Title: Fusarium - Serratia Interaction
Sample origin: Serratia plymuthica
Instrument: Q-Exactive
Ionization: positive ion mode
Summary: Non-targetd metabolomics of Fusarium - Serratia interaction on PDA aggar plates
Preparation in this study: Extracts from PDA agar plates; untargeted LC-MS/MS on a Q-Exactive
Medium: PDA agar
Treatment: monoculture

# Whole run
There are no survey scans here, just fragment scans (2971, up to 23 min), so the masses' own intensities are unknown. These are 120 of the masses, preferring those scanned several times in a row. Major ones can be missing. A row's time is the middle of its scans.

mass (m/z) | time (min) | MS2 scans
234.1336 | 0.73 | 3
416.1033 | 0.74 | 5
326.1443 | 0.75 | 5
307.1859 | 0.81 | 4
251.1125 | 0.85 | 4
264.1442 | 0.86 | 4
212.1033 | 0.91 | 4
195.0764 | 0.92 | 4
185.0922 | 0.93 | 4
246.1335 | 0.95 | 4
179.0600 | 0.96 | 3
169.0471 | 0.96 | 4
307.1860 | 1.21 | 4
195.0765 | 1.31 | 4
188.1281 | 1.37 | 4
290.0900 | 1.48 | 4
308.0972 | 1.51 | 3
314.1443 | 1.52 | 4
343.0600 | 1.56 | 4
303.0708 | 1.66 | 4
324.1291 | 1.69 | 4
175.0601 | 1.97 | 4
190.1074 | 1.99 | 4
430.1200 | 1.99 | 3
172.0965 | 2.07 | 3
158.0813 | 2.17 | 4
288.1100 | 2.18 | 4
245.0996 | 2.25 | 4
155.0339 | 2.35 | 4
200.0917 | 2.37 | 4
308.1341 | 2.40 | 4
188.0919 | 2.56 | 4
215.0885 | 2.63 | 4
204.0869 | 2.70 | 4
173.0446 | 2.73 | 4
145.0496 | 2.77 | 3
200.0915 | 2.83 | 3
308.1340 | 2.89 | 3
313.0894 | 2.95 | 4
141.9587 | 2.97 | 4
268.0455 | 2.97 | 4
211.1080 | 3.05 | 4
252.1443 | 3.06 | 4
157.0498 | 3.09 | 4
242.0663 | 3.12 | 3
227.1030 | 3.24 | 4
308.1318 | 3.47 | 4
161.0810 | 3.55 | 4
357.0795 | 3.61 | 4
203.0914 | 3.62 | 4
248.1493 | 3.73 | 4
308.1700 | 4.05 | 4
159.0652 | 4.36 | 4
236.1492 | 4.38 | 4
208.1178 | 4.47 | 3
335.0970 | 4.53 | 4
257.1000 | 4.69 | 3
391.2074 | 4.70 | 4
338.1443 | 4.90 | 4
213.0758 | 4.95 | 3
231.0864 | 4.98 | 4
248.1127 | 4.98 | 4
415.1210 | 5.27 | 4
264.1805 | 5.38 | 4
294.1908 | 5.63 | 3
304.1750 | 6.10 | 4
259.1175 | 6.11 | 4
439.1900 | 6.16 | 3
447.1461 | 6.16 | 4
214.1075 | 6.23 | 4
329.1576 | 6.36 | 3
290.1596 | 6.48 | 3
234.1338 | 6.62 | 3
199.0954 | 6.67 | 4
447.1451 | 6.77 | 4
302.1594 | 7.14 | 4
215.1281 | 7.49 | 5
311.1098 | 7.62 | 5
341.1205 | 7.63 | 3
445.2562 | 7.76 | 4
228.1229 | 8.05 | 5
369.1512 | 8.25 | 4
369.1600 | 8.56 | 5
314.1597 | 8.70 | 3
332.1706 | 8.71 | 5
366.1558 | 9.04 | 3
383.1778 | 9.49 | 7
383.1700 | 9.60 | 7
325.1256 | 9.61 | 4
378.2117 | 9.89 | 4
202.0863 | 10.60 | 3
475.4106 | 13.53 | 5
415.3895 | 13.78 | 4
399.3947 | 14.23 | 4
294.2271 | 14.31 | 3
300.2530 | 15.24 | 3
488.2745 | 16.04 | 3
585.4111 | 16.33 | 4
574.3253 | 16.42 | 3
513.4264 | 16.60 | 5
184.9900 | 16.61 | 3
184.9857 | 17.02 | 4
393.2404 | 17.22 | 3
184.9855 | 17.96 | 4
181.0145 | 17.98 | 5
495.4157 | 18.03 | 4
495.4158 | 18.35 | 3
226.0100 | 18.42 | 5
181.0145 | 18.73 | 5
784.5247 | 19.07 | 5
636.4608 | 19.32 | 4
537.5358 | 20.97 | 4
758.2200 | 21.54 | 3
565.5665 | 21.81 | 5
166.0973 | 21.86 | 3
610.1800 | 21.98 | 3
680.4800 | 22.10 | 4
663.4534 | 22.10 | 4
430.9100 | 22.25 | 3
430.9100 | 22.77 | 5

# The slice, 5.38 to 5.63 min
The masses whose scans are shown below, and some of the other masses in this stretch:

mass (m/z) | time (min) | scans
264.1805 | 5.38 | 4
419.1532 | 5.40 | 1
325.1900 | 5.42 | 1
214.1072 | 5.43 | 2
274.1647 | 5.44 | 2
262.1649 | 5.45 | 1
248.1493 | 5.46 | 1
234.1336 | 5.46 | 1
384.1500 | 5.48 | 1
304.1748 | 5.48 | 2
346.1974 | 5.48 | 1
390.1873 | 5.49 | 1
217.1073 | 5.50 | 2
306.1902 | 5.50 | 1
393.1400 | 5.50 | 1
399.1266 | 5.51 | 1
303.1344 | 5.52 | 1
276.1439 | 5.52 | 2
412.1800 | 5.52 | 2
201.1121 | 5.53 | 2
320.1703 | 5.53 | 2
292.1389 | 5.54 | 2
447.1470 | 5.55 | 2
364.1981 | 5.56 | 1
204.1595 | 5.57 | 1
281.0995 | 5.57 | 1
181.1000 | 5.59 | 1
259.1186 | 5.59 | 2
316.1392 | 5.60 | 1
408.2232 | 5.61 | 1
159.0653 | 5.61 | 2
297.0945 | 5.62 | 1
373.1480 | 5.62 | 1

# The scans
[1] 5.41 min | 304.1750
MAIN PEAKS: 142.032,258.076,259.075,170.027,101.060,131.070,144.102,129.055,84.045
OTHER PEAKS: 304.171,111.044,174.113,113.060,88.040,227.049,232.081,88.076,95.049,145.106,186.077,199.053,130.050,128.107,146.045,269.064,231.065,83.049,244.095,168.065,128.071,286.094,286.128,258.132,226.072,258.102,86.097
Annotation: Tentative composition C14H26NO6+. This spectrum alone may not be enough to confirm it.

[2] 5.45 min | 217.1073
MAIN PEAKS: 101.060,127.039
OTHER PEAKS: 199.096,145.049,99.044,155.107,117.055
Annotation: Mass differences fit H2O to 199.096. Tentative composition C10H17O5+. Confidence 0.51.

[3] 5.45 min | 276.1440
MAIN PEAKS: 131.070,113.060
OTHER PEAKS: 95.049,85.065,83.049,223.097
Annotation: Fragments: 131.070 C6H11O3+, 113.060 C6H9O2+, 95.049 C6H7O+. Ion formula C12H22NO6+; adduct and structure open. Confidence 1.00.

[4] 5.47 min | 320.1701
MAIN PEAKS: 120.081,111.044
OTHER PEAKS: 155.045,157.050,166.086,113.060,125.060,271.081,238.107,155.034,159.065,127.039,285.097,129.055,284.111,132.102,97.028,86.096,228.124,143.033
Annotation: Tentative composition C14H26NO7+. Confidence 0.77.

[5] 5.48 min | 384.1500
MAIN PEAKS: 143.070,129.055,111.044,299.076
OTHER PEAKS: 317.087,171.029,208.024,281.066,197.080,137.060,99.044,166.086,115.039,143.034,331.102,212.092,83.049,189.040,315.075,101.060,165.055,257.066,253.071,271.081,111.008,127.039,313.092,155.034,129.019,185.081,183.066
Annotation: Fragments: 143.070 C7H11O3+, 129.055 C6H9O3+. Ion C14H26NO11+, likely [M+NH4]+ of C14H22O11; structure open. Confidence 0.96.

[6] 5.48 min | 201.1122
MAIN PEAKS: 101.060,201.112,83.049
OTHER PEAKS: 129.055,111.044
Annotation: Fragment formulas: 101.060 C5H9O2+, 83.049 C5H7O+. Ion formula C10H17O4+; adduct and structure open. Confidence 1.00.

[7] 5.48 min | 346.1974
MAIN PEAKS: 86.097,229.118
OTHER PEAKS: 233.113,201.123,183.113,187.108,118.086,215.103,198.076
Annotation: Tentatively Leu-Asp-Val, CC(C)CC(N)C(=O)NC(CC(=O)O)C(=O)NC(C(=O)O)C(C)C or a related isomer (C15H27N3O6, [M+H]+). Confidence 0.51.
Structure candidates for C15H27N3O6 [M+H]+, most likely first:
- Leu-Asp-Val, CC(C)CC(N)C(=O)NC(CC(=O)O)C(=O)NC(C(=O)O)C(C)C, p=22%
- Ile-Asp-Val, CCC(C)C(N)C(=O)NC(CC(=O)O)C(=O)NC(C(=O)O)C(C)C, p=4%
- something else, p=74%

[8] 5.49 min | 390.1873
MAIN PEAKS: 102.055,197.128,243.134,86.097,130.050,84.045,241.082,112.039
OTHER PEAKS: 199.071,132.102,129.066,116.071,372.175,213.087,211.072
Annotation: Fragments: 243.134 C11H19N2O4+, 197.128 C10H17N2O2+, 130.050 C5H8NO3+, 102.055 C4H8NO2+, 86.097 C5H12N+, 84.045 C4H6NO+. Ion C16H28N3O8+, likely [M+H]+ of C16H27N3O8; structure open. Confidence 0.99.

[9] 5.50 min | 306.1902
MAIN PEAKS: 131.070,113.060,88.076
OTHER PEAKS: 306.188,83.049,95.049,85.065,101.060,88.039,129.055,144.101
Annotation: Ion C14H28NO6+, likely [M+H]+ of C14H27NO6; structure open. A better scan would help confirm this. Confidence 0.72.

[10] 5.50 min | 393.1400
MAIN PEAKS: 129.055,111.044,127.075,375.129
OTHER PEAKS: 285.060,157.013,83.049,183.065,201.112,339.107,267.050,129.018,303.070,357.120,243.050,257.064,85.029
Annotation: Mass differences fit H2O to 375.129. Tentative composition C16H25O11+. Confidence 0.79.

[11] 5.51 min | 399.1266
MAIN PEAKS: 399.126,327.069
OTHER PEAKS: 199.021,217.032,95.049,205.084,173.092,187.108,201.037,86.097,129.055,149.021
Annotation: Ion C16H24NaO10+, likely [M+Na]+ of C16H24O10; structure open. Confidence 0.75.

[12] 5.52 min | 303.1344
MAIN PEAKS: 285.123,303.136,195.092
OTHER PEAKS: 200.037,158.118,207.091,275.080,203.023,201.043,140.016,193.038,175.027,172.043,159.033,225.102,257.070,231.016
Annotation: Assigned ions: 285.123 C16H17N2O3+, 225.102 C14H13N2O+, 207.091 C14H11N2+, 195.092 C13H11N2+. Ion C16H19N2O4+, likely [M+H]+ of C16H18N2O4; structure open. Confidence 0.91.
Structure candidates for C16H18N2O4 [M+H]+, most likely first:
- Aspergillspin B, OCC(O)C(O)CC(O)c1nccc2c1[nH]c1ccccc12, p=53%
- something else, p=47%

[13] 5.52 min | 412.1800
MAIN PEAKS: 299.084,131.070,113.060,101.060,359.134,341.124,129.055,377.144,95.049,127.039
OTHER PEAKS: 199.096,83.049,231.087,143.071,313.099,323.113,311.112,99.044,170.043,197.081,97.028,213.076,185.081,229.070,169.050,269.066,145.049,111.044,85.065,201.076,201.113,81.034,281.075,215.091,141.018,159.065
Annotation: Mass differences fit H2O + NH3 to 377.144. Tentative composition C16H30NO11+. Confidence 0.65.

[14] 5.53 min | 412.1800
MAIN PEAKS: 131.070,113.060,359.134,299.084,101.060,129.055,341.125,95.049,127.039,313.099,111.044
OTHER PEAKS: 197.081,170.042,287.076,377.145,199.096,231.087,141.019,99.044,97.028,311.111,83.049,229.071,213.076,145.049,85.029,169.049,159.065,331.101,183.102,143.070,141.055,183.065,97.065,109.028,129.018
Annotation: Tentative composition C16H30NO11+. Confidence 0.65.

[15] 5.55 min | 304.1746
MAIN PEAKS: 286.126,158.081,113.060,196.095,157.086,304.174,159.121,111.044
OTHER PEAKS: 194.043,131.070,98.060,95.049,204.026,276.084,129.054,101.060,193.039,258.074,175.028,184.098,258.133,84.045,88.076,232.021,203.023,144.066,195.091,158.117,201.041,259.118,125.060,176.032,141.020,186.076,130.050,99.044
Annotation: Fragments with one fitting formula: 158.081 C7H12NO3+, 157.086 C8H13O3+, 111.044 C6H7O2+, 98.060 C5H8NO+, 84.045 C4H6NO+. No confident formula. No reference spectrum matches.

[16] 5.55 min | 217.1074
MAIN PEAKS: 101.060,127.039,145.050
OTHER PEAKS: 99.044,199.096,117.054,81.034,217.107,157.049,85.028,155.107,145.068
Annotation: Mass differences fit H2O to 199.096. Assigned product ions: 127.039 C6H7O3+, 101.060 C5H9O2+. Tentative composition C10H17O5+. Confidence 0.51.

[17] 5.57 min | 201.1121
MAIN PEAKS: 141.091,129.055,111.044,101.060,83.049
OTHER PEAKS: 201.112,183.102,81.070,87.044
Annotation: Ion formula C10H17O4+; adduct and structure open. Confidence 0.99.

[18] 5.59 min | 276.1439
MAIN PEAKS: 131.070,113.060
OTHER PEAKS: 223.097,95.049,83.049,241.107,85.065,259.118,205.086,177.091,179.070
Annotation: Ion formula C12H22NO6+; adduct and structure open. Confidence 1.00.

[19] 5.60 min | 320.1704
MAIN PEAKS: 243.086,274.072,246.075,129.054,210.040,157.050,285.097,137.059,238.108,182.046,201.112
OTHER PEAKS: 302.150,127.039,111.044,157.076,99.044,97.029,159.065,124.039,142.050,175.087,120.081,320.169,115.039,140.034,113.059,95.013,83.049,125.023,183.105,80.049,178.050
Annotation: Tentative composition C14H26NO7+. A better scan would help confirm this. Confidence 0.79.

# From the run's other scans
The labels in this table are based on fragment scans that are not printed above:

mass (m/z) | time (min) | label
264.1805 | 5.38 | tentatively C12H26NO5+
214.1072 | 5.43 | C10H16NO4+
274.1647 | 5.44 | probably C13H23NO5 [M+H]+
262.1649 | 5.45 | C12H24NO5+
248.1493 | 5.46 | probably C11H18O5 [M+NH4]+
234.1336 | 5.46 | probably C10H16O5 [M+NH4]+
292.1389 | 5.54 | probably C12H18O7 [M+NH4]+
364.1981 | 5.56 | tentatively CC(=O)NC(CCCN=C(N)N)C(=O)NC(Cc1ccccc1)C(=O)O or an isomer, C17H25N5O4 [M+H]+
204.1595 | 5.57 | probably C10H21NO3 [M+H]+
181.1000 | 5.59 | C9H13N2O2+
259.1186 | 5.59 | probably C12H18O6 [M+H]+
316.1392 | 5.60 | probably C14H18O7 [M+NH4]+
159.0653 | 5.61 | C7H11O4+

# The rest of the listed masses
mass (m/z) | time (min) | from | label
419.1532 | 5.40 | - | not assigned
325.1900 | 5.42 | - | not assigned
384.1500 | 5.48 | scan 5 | probably C14H22O11 [M+NH4]+
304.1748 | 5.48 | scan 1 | tentatively C14H26NO6+
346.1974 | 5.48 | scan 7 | tentatively Leu-Asp-Val or an isomer, C15H27N3O6 [M+H]+
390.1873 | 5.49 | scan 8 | probably C16H27N3O8 [M+H]+
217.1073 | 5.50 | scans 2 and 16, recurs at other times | tentatively C10H17O5+ (perhaps background, or a peak's tail)
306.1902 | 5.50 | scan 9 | probably C14H27NO6 [M+H]+
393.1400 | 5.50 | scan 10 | tentatively C16H25O11+
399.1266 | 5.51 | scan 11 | probably C16H24O10 [M+Na]+
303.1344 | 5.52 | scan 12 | probably C16H18N2O4 [M+H]+
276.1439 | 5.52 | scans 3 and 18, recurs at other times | C12H22NO6+ (perhaps background, or a peak's tail)
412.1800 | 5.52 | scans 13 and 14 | tentatively C16H30NO11+
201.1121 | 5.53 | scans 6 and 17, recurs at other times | C10H17O4+ (perhaps background, or a peak's tail)
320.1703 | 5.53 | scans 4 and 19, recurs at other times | tentatively C14H26NO7+ (perhaps background, or a peak's tail)
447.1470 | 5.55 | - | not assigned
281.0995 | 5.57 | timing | probably [M+Na]+ of the molecule that gives 259.1186 (C12H18O6)
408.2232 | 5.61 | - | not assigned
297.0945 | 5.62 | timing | probably [M+Na]+ of the molecule that gives 292.1389 (C12H18O7)
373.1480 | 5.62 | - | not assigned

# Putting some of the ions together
- At 5.54 min, 2 masses probably come from one molecule, C12H18O7: 292.1389 [M+NH4]+ and 297.0945 [M+Na]+.
- At 5.59 min, 2 masses probably come from one molecule, C12H18O6: 259.1186 [M+H]+ and 281.0995 [M+Na]+.